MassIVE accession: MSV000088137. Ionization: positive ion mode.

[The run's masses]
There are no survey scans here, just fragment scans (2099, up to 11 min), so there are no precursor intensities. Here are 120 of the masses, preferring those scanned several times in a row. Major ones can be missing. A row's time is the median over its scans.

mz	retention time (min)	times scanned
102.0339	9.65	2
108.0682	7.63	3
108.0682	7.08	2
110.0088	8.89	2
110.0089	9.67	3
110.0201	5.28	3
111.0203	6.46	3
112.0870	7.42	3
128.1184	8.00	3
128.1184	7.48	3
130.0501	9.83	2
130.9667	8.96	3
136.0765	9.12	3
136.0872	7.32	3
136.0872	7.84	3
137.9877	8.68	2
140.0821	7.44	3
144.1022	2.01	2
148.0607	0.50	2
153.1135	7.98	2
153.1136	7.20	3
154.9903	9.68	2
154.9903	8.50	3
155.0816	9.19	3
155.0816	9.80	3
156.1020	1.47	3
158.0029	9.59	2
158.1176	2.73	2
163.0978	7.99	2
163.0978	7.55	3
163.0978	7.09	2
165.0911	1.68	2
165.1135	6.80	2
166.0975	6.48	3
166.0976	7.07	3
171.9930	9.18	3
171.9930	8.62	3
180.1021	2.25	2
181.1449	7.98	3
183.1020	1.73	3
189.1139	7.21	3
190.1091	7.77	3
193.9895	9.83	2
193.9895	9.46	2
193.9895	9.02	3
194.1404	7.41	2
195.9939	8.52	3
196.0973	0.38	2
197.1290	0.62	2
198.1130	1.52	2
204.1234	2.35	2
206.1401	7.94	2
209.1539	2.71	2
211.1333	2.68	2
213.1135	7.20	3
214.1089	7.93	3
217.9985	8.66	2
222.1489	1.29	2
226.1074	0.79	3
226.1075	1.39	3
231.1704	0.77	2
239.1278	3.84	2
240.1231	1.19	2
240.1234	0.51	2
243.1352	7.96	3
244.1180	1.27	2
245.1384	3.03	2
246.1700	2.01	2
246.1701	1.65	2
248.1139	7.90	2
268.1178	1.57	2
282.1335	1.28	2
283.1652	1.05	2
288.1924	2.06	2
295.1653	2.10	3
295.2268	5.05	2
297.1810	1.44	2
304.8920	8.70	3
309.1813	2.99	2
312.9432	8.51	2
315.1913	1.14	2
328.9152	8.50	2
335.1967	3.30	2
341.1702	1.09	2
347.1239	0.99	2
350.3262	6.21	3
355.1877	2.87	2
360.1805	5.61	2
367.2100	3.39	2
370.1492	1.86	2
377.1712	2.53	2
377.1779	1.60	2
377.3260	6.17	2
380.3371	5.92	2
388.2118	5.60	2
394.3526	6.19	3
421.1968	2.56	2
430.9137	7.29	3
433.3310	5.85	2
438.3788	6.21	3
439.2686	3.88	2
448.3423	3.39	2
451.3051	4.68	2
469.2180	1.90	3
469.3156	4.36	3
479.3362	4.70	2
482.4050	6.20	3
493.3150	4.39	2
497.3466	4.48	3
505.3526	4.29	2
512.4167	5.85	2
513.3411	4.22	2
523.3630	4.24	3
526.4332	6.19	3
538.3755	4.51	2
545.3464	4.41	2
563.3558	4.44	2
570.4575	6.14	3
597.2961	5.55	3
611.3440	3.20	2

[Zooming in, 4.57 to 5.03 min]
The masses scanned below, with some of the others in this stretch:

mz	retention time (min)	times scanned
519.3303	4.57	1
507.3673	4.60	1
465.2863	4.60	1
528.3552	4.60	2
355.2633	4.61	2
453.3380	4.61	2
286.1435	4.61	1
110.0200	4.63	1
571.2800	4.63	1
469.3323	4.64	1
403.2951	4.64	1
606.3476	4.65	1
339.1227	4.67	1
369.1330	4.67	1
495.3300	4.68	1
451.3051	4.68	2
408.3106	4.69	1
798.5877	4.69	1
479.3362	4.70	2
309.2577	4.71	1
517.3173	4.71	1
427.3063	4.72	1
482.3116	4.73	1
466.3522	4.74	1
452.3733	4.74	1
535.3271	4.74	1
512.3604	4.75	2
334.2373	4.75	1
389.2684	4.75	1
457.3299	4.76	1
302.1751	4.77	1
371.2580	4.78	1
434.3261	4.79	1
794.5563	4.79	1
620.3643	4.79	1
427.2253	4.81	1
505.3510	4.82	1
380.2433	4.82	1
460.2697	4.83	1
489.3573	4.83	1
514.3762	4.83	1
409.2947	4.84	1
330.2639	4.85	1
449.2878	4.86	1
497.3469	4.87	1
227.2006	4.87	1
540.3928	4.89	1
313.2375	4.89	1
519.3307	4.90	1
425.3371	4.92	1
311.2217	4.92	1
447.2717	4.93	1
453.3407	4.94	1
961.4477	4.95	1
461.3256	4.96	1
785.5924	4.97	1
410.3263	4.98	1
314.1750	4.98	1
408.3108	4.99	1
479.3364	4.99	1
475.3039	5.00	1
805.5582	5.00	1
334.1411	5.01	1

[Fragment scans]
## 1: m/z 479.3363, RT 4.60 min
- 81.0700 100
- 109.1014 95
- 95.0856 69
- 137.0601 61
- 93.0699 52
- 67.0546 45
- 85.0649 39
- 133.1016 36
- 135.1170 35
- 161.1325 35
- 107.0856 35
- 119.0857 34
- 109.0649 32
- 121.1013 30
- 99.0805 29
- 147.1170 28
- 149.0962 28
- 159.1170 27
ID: Likely formula C28H46O6 ([M+H]+, ion C28H47O6+). (p = 0.82).
Annotated peaks:
  67.0546 C5H7+
  81.0700 C6H9+
  85.0649 C5H9O+
  93.0699 C7H9+
  95.0856 C7H11+
  99.0805 C6H11O+
  107.0856 C8H11+
  109.0649 C7H9O+
  109.1014 C8H13+
  119.0857 C9H11+
  121.1013 C9H13+
  133.1016 C10H13+
  135.1170 C10H15+
  137.0601 C8H9O2+
  147.1170 C11H15+
  149.0962 C10H13O+
  159.1170 C12H15+
  161.1325 C12H17+

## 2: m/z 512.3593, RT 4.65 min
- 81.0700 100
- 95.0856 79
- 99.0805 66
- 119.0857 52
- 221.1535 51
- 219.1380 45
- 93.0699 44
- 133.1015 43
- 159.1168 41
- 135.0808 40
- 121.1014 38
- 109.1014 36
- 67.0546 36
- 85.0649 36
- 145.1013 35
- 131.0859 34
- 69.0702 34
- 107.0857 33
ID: Likely formula C28H46O7 ([M+NH4]+, ion C28H50NO7+). (p = 0.92).
Annotated peaks:
  67.0546 C5H7+
  69.0702 C5H9+
  81.0700 C6H9+
  85.0649 C5H9O+
  93.0699 C7H9+
  95.0856 C7H11+
  99.0805 C6H11O+
  107.0857 C8H11+
  109.1014 C8H13+
  119.0857 C9H11+
  121.1014 C9H13+
  131.0859 C10H11+
  133.1015 C10H13+
  135.0808 C9H11O+
  145.1013 C11H13+
  159.1168 C12H15+
  219.1380 C14H19O2+
  221.1535 C14H21O2+
Candidates for C28H46O7 [M+NH4]+, with the chance of each:
  Pladienolide A, CCC(O)C(C)C1OC1CC(C)C=CC=C(C)C1OC(=O)CC(O)CCC(C)(O)C(O)C=CC1C: 0.11
  CCC(O)C(C)C1OC1CC(C)C=CC=CC1OC(=O)C(C)C(O)CCC(C)(O)C(O)C=CC1C: 0.11
  CC=CCCC(O)C1CCC(C(O)CCCCCC(=O)CCCCC2CC(CC(C)=O)C(=O)O2)O1: 0.05
  other: 0.73

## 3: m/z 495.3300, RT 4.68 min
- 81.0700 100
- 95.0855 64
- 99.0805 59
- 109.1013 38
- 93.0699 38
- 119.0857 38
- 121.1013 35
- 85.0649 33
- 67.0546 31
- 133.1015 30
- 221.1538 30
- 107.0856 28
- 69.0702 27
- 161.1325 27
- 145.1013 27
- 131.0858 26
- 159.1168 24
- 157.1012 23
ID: Composition C28H47O7+; not identified further. (p = 0.99).
Annotated peaks:
  67.0546 C5H7+
  69.0702 C5H9+
  81.0700 C6H9+
  85.0649 C5H9O+
  93.0699 C7H9+
  95.0855 C7H11+
  99.0805 C6H11O+
  107.0856 C8H11+
  109.1013 C8H13+
  119.0857 C9H11+
  121.1013 C9H13+
  131.0858 C10H11+
  133.1015 C10H13+
  145.1013 C11H13+
  157.1012 C12H13+
  159.1168 C12H15+
  161.1325 C12H17+
  221.1538 C14H21O2+
Candidates for C28H46O7 [M+H]+, with the chance of each:
  Pladienolide A, CCC(O)C(C)C1OC1CC(C)C=CC=C(C)C1OC(=O)CC(O)CCC(C)(O)C(O)C=CC1C: 0.10
  CCC(O)C(C)C1OC1CC(C)C=CC=CC1OC(=O)C(C)C(O)CCC(C)(O)C(O)C=CC1C: 0.07
  CCC(O)C(C)C1OC1CC(C)(O)C=CC=C(C)C1OC(=O)CC(O)CCC(C)(O)CC=CC1C: 0.04
  CCC(O)C(C)C1OC1CC(C)C=CC=C(C)C1OC(=O)CC(O)CCC(C)(O)CCC(=O)C1C: 0.03
  other: 0.76

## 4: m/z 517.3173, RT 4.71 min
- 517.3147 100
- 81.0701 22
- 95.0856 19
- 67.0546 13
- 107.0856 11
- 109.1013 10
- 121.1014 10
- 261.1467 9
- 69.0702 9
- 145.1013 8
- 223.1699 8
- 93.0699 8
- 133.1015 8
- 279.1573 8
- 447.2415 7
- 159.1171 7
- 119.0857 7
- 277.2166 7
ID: Elutes with scan 2, and the two masses fit one molecule, C28H46O7, as [M+NH4]+ there and [M+Na]+ here. From this scan alone: Low-mass fragments fit 159.1171 C12H15+, 145.1013 C11H13+, 133.1015 C10H13+, 121.1014 C9H13+, 119.0857 C9H11+, 109.1013 C8H13+, 107.0856 C8H11+, 95.0856 C7H11+, 93.0699 C7H9+, 81.0701 C6H9+, 69.0702 C5H9+, 67.0546 C5H7+. Candidate ion formulas, none certain: C31H41N4O3+, score 0.10. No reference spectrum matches.

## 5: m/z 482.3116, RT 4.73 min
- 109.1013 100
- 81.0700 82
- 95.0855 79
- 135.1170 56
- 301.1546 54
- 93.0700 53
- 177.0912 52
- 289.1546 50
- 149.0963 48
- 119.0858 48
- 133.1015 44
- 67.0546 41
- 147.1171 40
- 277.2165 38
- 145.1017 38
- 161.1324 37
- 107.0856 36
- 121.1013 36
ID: Candidate ion formulas, none certain: C26H44NO7+, score 0.74. Under C26H44NO7+: fragment formulas: 277.2165 C18H29O2+, 177.0912 C11H13O2+, 161.1324 C12H17+, 149.0963 C10H13O+, 147.1171 C11H15+, 145.1017 C11H13+, 135.1170 C10H15+, 133.1015 C10H13+, 121.1013 C9H13+, 119.0858 C9H11+, 109.1013 C8H13+, 107.0856 C8H11+, 95.0855 C7H11+, 93.0700 C7H9+, 81.0700 C6H9+, 67.0546 C5H7+. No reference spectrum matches.

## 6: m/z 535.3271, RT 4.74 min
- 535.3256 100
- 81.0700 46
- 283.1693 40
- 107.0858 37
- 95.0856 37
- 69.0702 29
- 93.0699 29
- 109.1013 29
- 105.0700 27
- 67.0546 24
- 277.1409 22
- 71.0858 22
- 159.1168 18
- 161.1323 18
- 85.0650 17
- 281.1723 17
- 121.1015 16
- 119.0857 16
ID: Composition C30H47O8+; not identified further. (p = 0.91).
Annotated peaks:
  67.0546 C5H7+
  69.0702 C5H9+
  71.0858 C5H11+
  81.0700 C6H9+
  85.0650 C5H9O+
  93.0699 C7H9+
  95.0856 C7H11+
  105.0700 C8H9+
  107.0858 C8H11+
  109.1013 C8H13+
  119.0857 C9H11+
  121.1015 C9H13+
  159.1168 C12H15+
  161.1323 C12H17+
  283.1693 C19H23O2+
  535.3256 precursor

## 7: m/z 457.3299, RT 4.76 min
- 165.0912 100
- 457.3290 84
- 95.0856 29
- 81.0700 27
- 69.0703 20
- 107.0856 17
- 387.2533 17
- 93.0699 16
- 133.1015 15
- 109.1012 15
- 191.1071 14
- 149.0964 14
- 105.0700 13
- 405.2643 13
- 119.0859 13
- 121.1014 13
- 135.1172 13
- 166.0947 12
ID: Likely formula C27H46O4 ([M+Na]+, ion C27H46NaO4+). (p = 0.90).
Annotated peaks:
  69.0703 C5H9+
  81.0700 C6H9+
  93.0699 C7H9+
  95.0856 C7H11+
  105.0700 C8H9+
  107.0856 C8H11+
  109.1012 C8H13+
  119.0859 C9H11+
  121.1014 C9H13+
  133.1015 C10H13+
  135.1172 C10H15+
  149.0964 C10H13O+
  165.0912 C10H13O2+
  191.1071 C12H15O2+
  457.3290 precursor

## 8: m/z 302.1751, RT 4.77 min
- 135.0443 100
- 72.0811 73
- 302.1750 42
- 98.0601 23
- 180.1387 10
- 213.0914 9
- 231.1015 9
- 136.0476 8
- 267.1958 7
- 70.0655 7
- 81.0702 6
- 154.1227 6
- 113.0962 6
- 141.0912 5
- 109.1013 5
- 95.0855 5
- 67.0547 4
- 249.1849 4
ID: Tentatively Piperamide-C7:1, O=C(CCCCC=Cc1ccc2c(c1)OCO2)N1CCCC1 (C18H23NO3, [M+H]+). (p = 0.60). Likely class: Benzodioxoles.
Annotated peaks:
  67.0547 C5H7+
  70.0655 C4H8N+
  72.0811 C4H10N+
  81.0702 C6H9+
  95.0855 C7H11+
  98.0601 C5H8NO+
  109.1013 C8H13+
  113.0962 C7H13O+
  135.0443 C8H7O2+
  141.0912 C8H13O2+
  154.1227 C9H16NO+
  180.1387 C11H18NO+
  213.0914 C14H13O2+ loss of C4H11NO
  231.1015 C14H15O3+ loss of C4H9N
  302.1750 precursor
Candidates for C18H23NO3 [M+H]+, with the chance of each:
  Piperamide-C7:1, O=C(CCCCC=Cc1ccc2c(c1)OCO2)N1CCCC1: 0.60
  other: 0.40

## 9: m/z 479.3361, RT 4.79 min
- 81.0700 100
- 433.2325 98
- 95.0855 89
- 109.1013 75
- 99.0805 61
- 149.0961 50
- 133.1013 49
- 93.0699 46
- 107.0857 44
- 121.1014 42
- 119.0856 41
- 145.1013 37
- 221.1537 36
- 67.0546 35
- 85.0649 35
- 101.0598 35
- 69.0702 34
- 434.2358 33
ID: Composition C28H47O6+; not identified further. (p = 0.99).
Annotated peaks:
  67.0546 C5H7+
  69.0702 C5H9+
  81.0700 C6H9+
  85.0649 C5H9O+
  93.0699 C7H9+
  95.0855 C7H11+
  99.0805 C6H11O+
  101.0598 C5H9O2+
  107.0857 C8H11+
  109.1013 C8H13+
  119.0856 C9H11+
  121.1014 C9H13+
  133.1013 C10H13+
  145.1013 C11H13+
  149.0961 C10H13O+
  221.1537 C14H21O2+

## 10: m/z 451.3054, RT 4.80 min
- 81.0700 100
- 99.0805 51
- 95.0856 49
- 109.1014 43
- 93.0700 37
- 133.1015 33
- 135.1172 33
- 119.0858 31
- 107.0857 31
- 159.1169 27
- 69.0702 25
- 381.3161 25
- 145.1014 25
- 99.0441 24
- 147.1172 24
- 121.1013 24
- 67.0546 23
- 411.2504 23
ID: Composition C26H43O6+; not identified further. (p = 0.95).
Annotated peaks:
  67.0546 C5H7+
  69.0702 C5H9+
  81.0700 C6H9+
  93.0700 C7H9+
  95.0856 C7H11+
  99.0441 C5H7O2+
  99.0805 C6H11O+
  107.0857 C8H11+
  109.1014 C8H13+
  119.0858 C9H11+
  121.1013 C9H13+
  133.1015 C10H13+
  135.1172 C10H15+
  145.1014 C11H13+
  147.1172 C11H15+
  159.1169 C12H15+

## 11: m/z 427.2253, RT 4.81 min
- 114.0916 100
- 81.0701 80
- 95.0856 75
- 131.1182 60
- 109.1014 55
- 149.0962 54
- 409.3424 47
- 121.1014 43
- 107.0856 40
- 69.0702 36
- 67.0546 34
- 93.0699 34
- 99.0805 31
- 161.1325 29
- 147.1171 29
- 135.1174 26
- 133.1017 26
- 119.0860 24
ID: Best ion formula, uncertain: C24H36KO4+. A better scan would help confirm this. (p = 0.83).
Annotated peaks:
  67.0546 C5H7+
  69.0702 C5H9+
  81.0701 C6H9+
  93.0699 C7H9+
  95.0856 C7H11+
  99.0805 C6H11O+
  107.0856 C8H11+
  109.1014 C8H13+
  119.0860 C9H11+
  121.1014 C9H13+
  133.1017 C10H13+
  135.1174 C10H15+
  147.1171 C11H15+
  149.0962 C10H13O+
  161.1325 C12H17+

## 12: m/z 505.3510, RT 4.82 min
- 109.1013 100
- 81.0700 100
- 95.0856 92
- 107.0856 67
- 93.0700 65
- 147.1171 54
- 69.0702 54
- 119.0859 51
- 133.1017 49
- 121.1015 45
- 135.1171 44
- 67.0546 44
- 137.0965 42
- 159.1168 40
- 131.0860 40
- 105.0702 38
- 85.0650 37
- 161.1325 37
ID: Low-mass fragments fit 161.1325 C12H17+, 159.1168 C12H15+, 147.1171 C11H15+, 137.0965 C9H13O+, 135.1171 C10H15+, 133.1017 C10H13+, 131.0860 C10H11+, 121.1015 C9H13+, 119.0859 C9H11+, 109.1013 C8H13+, 107.0856 C8H11+, 105.0702 C8H9+, 95.0856 C7H11+, 93.0700 C7H9+, 85.0650 C5H9O+, 81.0700 C6H9+, 69.0702 C5H9+, 67.0546 C5H7+. Candidate ion formulas, none certain: C30H49O6+, score 0.31. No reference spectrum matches.

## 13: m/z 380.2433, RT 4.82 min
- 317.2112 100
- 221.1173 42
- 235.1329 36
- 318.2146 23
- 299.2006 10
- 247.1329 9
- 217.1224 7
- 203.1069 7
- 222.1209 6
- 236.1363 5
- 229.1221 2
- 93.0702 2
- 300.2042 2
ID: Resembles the [M+NH4]+ spectrum of methyl (4aR)-5,6-dihydroxy-1,1-dimethyl-7-propan-2-yl-2,3,4,9,10,10a-hexahydrophenanthrene-4a-carboxylate (COC(=O)C12CCCC(C)(C)C1CCc1cc(C(C)C)c(O)c(O)c12, m/z 364.2482); the precursor differs by +O. (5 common, 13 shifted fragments) Ion C21H34NO5+, neutral C21H30O5. Treat the relationship as a lead only.
Annotated peaks:
  203.1069 C13H15O2+
  217.1224 C14H17O2+
  221.1173 C13H17O3+
  235.1329 C14H19O3+
  247.1329 C15H19O3+
  317.2112 C20H29O3+ loss of CH5NO2

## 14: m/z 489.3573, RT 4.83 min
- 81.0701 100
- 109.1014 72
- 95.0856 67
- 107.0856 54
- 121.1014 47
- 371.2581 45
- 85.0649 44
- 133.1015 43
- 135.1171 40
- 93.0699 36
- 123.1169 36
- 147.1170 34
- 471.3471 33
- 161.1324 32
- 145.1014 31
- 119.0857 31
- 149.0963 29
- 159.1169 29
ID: Composition C30H49O5+; not identified further. (p = 1.00). Likely class: Prenol lipids.
Annotated peaks:
  81.0701 C6H9+
  85.0649 C5H9O+
  93.0699 C7H9+
  95.0856 C7H11+
  107.0856 C8H11+
  109.1014 C8H13+
  119.0857 C9H11+
  121.1014 C9H13+
  123.1169 C9H15+
  133.1015 C10H13+
  135.1171 C10H15+
  145.1014 C11H13+
  147.1170 C11H15+
  149.0963 C10H13O+
  159.1169 C12H15+
  161.1324 C12H17+
  371.2581 C24H35O3+
  471.3471 C30H47O4+ loss of H2O

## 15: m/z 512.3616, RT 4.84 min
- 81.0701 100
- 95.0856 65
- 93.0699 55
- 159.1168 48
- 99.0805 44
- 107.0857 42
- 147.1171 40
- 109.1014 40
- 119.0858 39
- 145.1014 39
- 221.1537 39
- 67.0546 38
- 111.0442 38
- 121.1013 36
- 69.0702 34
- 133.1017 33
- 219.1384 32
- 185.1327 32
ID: Likely formula C28H46O7 ([M+NH4]+, ion C28H50NO7+). (p = 0.92).
Annotated peaks:
  67.0546 C5H7+
  69.0702 C5H9+
  81.0701 C6H9+
  93.0699 C7H9+
  95.0856 C7H11+
  99.0805 C6H11O+
  107.0857 C8H11+
  109.1014 C8H13+
  111.0442 C6H7O2+
  119.0858 C9H11+
  121.1013 C9H13+
  133.1017 C10H13+
  145.1014 C11H13+
  147.1171 C11H15+
  159.1168 C12H15+
  185.1327 C14H17+
  219.1384 C14H19O2+
  221.1537 C14H21O2+
Candidates for C28H46O7 [M+NH4]+, with the chance of each:
  Pladienolide A, CCC(O)C(C)C1OC1CC(C)C=CC=C(C)C1OC(=O)CC(O)CCC(C)(O)C(O)C=CC1C: 0.11
  CCC(O)C(C)C1OC1CC(C)C=CC=CC1OC(=O)C(C)C(O)CCC(C)(O)C(O)C=CC1C: 0.11
  CC=CCCC(O)C1CCC(C(O)CCCCCC(=O)CCCCC2CC(CC(C)=O)C(=O)O2)O1: 0.05
  other: 0.73

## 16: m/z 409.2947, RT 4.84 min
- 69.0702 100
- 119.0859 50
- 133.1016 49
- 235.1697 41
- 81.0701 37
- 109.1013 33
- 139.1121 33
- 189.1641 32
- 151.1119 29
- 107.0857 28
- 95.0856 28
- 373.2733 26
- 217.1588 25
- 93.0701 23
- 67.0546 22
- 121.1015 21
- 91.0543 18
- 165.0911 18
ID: Best ion formula, uncertain: C24H41O5+. (p = 0.59).
Annotated peaks:
  67.0546 C5H7+
  69.0702 C5H9+
  81.0701 C6H9+
  91.0543 C7H7+
  93.0701 C7H9+
  95.0856 C7H11+
  107.0857 C8H11+
  109.1013 C8H13+
  119.0859 C9H11+
  121.1015 C9H13+
  133.1016 C10H13+
  139.1121 C9H15O+
  151.1119 C10H15O+
  165.0911 C10H13O2+
  189.1641 C14H21+
  217.1588 C15H21O+
  235.1697 C15H23O2+
  373.2733 C24H37O3+ loss of 2 H2O

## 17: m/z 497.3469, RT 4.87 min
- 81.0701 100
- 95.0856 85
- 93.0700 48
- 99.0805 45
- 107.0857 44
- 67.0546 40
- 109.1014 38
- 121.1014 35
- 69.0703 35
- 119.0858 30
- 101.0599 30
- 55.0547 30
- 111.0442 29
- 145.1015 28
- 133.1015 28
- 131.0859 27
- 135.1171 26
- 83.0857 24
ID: Best ion formula, uncertain: C28H49O7+. A better scan would help confirm this. (p = 0.77).
Annotated peaks:
  55.0547 C4H7+
  67.0546 C5H7+
  69.0703 C5H9+
  81.0701 C6H9+
  83.0857 C6H11+
  93.0700 C7H9+
  95.0856 C7H11+
  99.0805 C6H11O+
  101.0599 C5H9O2+
  107.0857 C8H11+
  109.1014 C8H13+
  111.0442 C6H7O2+
  119.0858 C9H11+
  121.1014 C9H13+
  131.0859 C10H11+
  133.1015 C10H13+
  135.1171 C10H15+
  145.1015 C11H13+

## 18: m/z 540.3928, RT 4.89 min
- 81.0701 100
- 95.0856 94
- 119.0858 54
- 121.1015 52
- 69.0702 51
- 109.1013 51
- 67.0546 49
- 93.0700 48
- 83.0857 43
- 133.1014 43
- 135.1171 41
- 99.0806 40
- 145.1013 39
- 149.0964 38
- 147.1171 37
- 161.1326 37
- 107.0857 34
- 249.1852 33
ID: Low-mass fragments fit 161.1326 C12H17+, 149.0964 C10H13O+, 147.1171 C11H15+, 145.1013 C11H13+, 135.1171 C10H15+, 133.1014 C10H13+, 121.1015 C9H13+, 119.0858 C9H11+, 109.1013 C8H13+, 107.0857 C8H11+, 99.0806 C6H11O+, 95.0856 C7H11+, 93.0700 C7H9+, 83.0857 C6H11+, 81.0701 C6H9+, 69.0702 C5H9+, 67.0546 C5H7+. Candidate ion formulas, none certain: C27H58NO7S+, score 0.15. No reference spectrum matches.

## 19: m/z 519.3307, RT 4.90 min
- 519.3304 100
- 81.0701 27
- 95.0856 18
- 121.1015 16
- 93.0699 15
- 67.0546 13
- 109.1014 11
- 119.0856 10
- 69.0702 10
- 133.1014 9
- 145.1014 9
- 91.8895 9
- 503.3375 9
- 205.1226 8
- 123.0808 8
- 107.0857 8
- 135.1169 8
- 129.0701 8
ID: Best ion formula, uncertain: C30H47O7+. (p = 0.86).
Annotated peaks:
  67.0546 C5H7+
  69.0702 C5H9+
  81.0701 C6H9+
  93.0699 C7H9+
  95.0856 C7H11+
  107.0857 C8H11+
  109.1014 C8H13+
  119.0856 C9H11+
  121.1015 C9H13+
  123.0808 C8H11O+
  129.0701 C10H9+
  133.1014 C10H13+
  135.1169 C10H15+
  145.1014 C11H13+
  205.1226 C13H17O2+
  519.3304 precursor
Candidates for C30H46O7 [M+H]+, with the chance of each:
  Cucurbitacin F, CC(C)(O)C=CC(=O)C(C)(O)C1C(O)CC2(C)C3CC=C4C(CC(O)C(O)C4(C)C)C3(C)C(=O)CC12C: 0.33
  other: 0.67

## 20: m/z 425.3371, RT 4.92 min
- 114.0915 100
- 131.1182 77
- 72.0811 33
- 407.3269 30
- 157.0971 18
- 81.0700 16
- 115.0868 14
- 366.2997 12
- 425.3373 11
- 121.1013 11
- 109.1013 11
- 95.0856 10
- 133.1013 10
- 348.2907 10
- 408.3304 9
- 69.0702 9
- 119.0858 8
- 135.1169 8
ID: Best ion formula, uncertain: C24H45N2O4+. Another ion of the same compound would help confirm this. (p = 0.76).
Annotated peaks:
  69.0702 C5H9+
  72.0811 C4H10N+
  81.0700 C6H9+
  95.0856 C7H11+
  109.1013 C8H13+
  114.0915 C6H12NO+
  115.0868 C5H11N2O+
  119.0858 C9H11+
  121.1013 C9H13+
  131.1182 C6H15N2O+
  133.1013 C10H13+
  135.1169 C10H15+
  157.0971 C7H13N2O2+
  348.2907 C22H38NO2+ loss of C2H7NO2
  366.2997 C22H40NO3+ loss of C2H5NO
  407.3269 C24H43N2O3+ loss of H2O
  425.3373 precursor

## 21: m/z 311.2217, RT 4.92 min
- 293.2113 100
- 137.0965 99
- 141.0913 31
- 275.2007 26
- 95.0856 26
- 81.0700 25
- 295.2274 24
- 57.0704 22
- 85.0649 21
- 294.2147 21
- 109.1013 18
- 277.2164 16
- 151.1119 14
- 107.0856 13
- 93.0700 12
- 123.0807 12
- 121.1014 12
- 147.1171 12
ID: Composition C18H31O4+; not identified further. (p = 1.00).
Annotated peaks:
  57.0704 C4H9+
  81.0700 C6H9+
  85.0649 C5H9O+
  93.0700 C7H9+
  95.0856 C7H11+
  107.0856 C8H11+
  109.1013 C8H13+
  121.1014 C9H13+
  123.0807 C8H11O+
  137.0965 C9H13O+
  141.0913 C8H13O2+
  147.1171 C11H15+
  151.1119 C10H15O+
  275.2007 C18H27O2+ loss of 2 H2O
  293.2113 C18H29O3+ loss of H2O

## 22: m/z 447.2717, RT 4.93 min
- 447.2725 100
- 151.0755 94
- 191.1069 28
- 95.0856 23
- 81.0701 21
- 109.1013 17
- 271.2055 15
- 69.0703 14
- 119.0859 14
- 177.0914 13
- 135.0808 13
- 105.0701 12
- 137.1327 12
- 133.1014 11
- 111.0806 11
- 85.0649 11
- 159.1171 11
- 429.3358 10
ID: Low-mass fragments fit 159.1171 C12H15+, 137.1327 C10H17+, 135.0808 C9H11O+, 133.1014 C10H13+, 119.0859 C9H11+, 111.0806 C7H11O+, 109.1013 C8H13+, 105.0701 C8H9+, 95.0856 C7H11+, 85.0649 C5H9O+, 81.0701 C6H9+, 69.0703 C5H9+. Candidate ion formulas, none certain: C24H40NaO6+, score 0.14. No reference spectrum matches. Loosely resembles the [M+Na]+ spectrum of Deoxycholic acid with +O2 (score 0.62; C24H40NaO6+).

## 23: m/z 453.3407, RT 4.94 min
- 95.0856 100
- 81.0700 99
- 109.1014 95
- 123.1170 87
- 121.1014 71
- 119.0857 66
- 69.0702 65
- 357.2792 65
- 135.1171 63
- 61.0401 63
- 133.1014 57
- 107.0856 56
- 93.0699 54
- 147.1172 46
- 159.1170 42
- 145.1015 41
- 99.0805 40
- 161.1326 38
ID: Best ion formula, uncertain: C26H46NO5+. What was isolated is the M+1 isotope of that ion. (p = 0.73)

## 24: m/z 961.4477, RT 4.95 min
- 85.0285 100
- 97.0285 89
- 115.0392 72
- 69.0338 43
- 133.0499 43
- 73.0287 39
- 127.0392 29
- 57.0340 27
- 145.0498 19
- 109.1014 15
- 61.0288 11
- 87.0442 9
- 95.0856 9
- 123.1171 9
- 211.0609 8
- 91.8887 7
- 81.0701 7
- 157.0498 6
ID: Best ion formula, uncertain: C46H73O19S+. (p = 0.75). Likely class: Prenol lipids.
Annotated peaks:
  57.0340 C3H5O+
  61.0288 C2H5O2+
  69.0338 C4H5O+
  73.0287 C3H5O2+
  81.0701 C6H9+
  85.0285 C4H5O2+
  87.0442 C4H7O2+
  95.0856 C7H11+
  97.0285 C5H5O2+
  109.1014 C8H13+
  115.0392 C5H7O3+
  123.1171 C9H15+
  127.0392 C6H7O3+
  133.0499 C5H9O4+
  145.0498 C6H9O4+
  157.0498 C7H9O4+
  211.0609 C10H11O5+
Candidates for C46H74O20S [M+H-H2O]+, with the chance of each:
  Bacopaside I, CC(C)=CC1COC23CC4(CO2)C(CCC2C5(C)CCC(OC6OCC(O)C(OC7OC(COS(=O)(=O)O)C(O)C(O)C7O)C6OC6OC(CO)C(O)C6O)C(C)(C)C5CCC24C)C3C1(C)O: 0.10
  other: 0.90

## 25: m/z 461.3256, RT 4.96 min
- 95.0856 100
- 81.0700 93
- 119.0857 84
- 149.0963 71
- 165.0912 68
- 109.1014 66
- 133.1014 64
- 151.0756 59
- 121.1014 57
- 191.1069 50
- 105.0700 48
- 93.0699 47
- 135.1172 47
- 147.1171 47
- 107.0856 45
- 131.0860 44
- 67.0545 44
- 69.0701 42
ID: Composition C28H45O5+; not identified further. (p = 0.97).
Annotated peaks:
  67.0545 C5H7+
  69.0701 C5H9+
  81.0700 C6H9+
  93.0699 C7H9+
  95.0856 C7H11+
  105.0700 C8H9+
  107.0856 C8H11+
  109.1014 C8H13+
  119.0857 C9H11+
  121.1014 C9H13+
  131.0860 C10H11+
  133.1014 C10H13+
  135.1172 C10H15+
  147.1171 C11H15+
  149.0963 C10H13O+
  151.0756 C9H11O2+
  165.0912 C10H13O2+
  191.1069 C12H15O2+

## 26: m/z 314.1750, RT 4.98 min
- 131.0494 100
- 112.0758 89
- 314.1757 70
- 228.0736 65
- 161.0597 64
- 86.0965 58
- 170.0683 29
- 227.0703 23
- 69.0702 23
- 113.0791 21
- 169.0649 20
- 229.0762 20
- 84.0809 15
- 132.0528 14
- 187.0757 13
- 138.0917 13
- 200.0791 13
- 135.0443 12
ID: Composition C19H24NO3+; not identified further. (p = 1.00). Likely class: Benzodioxoles.
Annotated peaks:
  69.0702 C5H9+
  84.0809 C5H10N+
  86.0965 C5H12N+
  112.0758 C6H10NO+
  131.0494 C9H7O+
  135.0443 C8H7O2+
  138.0917 C8H12NO+
  161.0597 C10H9O2+
  169.0649 C12H9O+
  187.0757 C12H11O2+
  227.0703 C14H11O3+ loss of C5H13N
  314.1757 precursor

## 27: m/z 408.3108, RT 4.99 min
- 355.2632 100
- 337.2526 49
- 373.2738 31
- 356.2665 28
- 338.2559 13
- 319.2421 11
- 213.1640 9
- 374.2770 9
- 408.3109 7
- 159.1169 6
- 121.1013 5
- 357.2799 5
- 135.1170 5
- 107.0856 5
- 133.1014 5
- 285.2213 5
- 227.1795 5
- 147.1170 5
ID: Tentatively 7alpha-hydroxy-3-oxo-5beta-cholan-24-oate, CC(CCC(=O)O)C1CCC2C3C(O)CC4CC(=O)CCC4(C)C3CCC12C or a related isomer (C24H38O4, [M+NH4]+). (p = 0.68). Likely class: Steroids and steroid derivatives.
Annotated peaks:
  107.0856 C8H11+
  121.1013 C9H13+
  133.1014 C10H13+
  135.1170 C10H15+
  147.1170 C11H15+
  159.1169 C12H15+
  213.1640 C16H21+
  319.2421 C24H31+
  337.2526 C24H33O+
  355.2632 C24H35O2+ loss of 2 H2O + NH3
  373.2738 C24H37O3+ loss of H2O + NH3
  408.3109 precursor

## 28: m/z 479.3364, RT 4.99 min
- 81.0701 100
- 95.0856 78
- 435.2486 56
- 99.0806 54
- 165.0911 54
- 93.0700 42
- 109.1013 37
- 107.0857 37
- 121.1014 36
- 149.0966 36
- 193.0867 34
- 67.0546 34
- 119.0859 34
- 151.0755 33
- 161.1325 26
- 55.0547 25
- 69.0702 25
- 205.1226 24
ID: Likely formula C28H46O6 ([M+H]+, ion C28H47O6+). A better scan would help confirm this. (p = 0.72).
Annotated peaks:
  55.0547 C4H7+
  67.0546 C5H7+
  69.0702 C5H9+
  81.0701 C6H9+
  93.0700 C7H9+
  95.0856 C7H11+
  99.0806 C6H11O+
  107.0857 C8H11+
  109.1013 C8H13+
  119.0859 C9H11+
  121.1014 C9H13+
  149.0966 C10H13O+
  151.0755 C9H11O2+
  161.1325 C12H17+
  165.0911 C10H13O2+
  193.0867 C11H13O3+
  205.1226 C13H17O2+

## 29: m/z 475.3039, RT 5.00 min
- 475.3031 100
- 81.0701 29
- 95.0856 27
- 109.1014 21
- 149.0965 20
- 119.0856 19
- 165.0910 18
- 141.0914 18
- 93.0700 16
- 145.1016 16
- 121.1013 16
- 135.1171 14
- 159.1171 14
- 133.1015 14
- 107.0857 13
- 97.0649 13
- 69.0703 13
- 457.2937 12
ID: Neutral losses: H2O to 457.2937. Candidate ion formulas, none certain: C28H43O6+, score 0.70; C26H44NaO6+, score 0.18. Under C28H43O6+: fragments: 457.2937 C28H41O5+, 165.0910 C10H13O2+, 159.1171 C12H15+, 149.0965 C10H13O+, 145.1016 C11H13+, 141.0914 C8H13O2+, 135.1171 C10H15+, 133.1015 C10H13+, 121.1013 C9H13+, 119.0856 C9H11+, 109.1014 C8H13+, 107.0857 C8H11+, 97.0649 C6H9O+, 95.0856 C7H11+, 93.0700 C7H9+, 81.0701 C6H9+, 69.0703 C5H9+. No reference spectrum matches.

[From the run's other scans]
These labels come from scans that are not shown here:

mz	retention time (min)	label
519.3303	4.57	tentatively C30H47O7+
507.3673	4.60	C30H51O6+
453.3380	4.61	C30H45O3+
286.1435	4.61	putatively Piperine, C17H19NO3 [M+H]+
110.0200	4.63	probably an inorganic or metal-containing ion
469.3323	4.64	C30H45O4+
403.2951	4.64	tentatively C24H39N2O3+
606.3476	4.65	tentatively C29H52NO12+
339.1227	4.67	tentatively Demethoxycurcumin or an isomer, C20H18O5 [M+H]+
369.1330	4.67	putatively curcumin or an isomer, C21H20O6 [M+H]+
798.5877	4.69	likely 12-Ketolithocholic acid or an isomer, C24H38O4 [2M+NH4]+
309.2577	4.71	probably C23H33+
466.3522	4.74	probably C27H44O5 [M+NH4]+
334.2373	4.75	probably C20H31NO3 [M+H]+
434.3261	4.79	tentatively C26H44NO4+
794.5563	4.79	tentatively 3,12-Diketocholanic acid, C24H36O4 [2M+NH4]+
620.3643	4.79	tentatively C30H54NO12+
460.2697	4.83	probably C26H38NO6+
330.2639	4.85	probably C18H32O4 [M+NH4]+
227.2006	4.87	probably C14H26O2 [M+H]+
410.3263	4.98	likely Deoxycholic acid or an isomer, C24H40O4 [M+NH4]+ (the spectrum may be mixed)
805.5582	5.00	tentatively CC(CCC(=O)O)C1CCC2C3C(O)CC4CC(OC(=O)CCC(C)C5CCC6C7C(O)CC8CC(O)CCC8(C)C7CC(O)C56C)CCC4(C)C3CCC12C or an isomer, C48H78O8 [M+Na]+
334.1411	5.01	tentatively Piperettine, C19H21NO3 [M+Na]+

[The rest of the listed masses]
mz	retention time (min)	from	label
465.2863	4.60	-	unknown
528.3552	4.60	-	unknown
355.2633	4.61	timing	probably [M+H-2H2O]+ of the molecule that gives 798.5877 (likely 12-Ketolithocholic acid or an isomer)
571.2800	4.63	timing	probably [2M+H]+ of the molecule that gives 286.1435 (putatively Piperine)
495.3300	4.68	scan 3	C28H47O7+
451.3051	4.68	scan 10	C26H43O6+
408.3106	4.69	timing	probably [M+NH4]+ of the molecule that gives 798.5877 (likely 12-Ketolithocholic acid or an isomer)
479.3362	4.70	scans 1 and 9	probably C28H46O6 [M+H]+
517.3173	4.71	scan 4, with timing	probably [M+Na]+ of the molecule that gives 512.3604 (C28H46O7)
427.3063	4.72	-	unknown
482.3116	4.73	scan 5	unknown
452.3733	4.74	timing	probably [M+NH4]+ of the molecule that gives 457.3299 (C27H46O4)
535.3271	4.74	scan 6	C30H47O8+
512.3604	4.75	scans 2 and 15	probably C28H46O7 [M+NH4]+
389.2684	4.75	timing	probably [M+H]+ of the molecule that gives 794.5563 (tentatively 3,12-Diketocholanic acid)
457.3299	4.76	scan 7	probably C27H46O4 [M+Na]+
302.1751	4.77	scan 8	tentatively Piperamide-C7:1, C18H23NO3 [M+H]+
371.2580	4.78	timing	probably [M+H-H2O]+ of the molecule that gives 794.5563 (tentatively 3,12-Diketocholanic acid)
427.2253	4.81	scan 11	tentatively C24H36KO4+
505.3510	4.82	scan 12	unknown
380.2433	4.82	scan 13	probably C21H30O5 [M+NH4]+
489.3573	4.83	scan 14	C30H49O5+
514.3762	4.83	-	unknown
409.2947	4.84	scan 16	tentatively C24H41O5+
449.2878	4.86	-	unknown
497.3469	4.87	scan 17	tentatively C28H49O7+
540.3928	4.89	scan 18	unknown
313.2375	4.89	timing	probably [M+H]+ of the molecule that gives 330.2639 (C18H32O4)
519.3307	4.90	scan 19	tentatively C30H47O7+
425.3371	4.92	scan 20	tentatively C24H45N2O4+
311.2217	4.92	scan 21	C18H31O4+
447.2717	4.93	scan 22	unknown
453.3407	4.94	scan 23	perhaps an isotope peak of C26H46NO5+
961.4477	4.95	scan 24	tentatively C46H73O19S+
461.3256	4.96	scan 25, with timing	probably [M+H-H2O]+ of the molecule that gives 479.3364 (C28H46O6)
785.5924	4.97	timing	probably [2M+H]+ of the molecule that gives 410.3263 (likely Deoxycholic acid or an isomer)
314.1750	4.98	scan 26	C19H24NO3+
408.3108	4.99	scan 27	tentatively 7alpha-hydroxy-3-oxo-5beta-cholan-24-oate or an isomer, C24H38O4 [M+NH4]+
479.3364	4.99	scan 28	probably C28H46O6 [M+H]+
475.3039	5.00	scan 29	unknown

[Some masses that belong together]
- At 4.61 min, 2 masses probably come from one molecule, putatively Piperine (C17H19NO3): 286.1435 [M+H]+ and 571.2800 [2M+H]+.
- At 4.69 min, 3 masses probably come from one molecule, likely 12-Ketolithocholic acid or an isomer (C24H38O4): 798.5877 [2M+NH4]+, 408.3106 [M+NH4]+ and 355.2633 [M+H-2H2O]+.
- At 4.75 min, 2 masses probably come from one molecule, C28H46O7: 512.3604 [M+NH4]+ and 517.3173 [M+Na]+.
- At 4.76 min, 2 masses probably come from one molecule, C27H46O4: 457.3299 [M+Na]+ and 452.3733 [M+NH4]+.
- At 4.79 min, 3 masses probably come from one molecule, tentatively 3,12-Diketocholanic acid (C24H36O4): 794.5563 [2M+NH4]+, 389.2684 [M+H]+ and 371.2580 [M+H-H2O]+.
- At 4.85 min, 2 masses probably come from one molecule, C18H32O4: 330.2639 [M+NH4]+ and 313.2375 [M+H]+.
- At 4.98 min, 2 masses probably come from one molecule, likely Deoxycholic acid or an isomer (C24H40O4): 410.3263 [M+NH4]+ and 785.5924 [2M+H]+.
- At 4.99 min, 2 masses probably come from one molecule, C28H46O6: 479.3364 [M+H]+ and 461.3256 [M+H-H2O]+.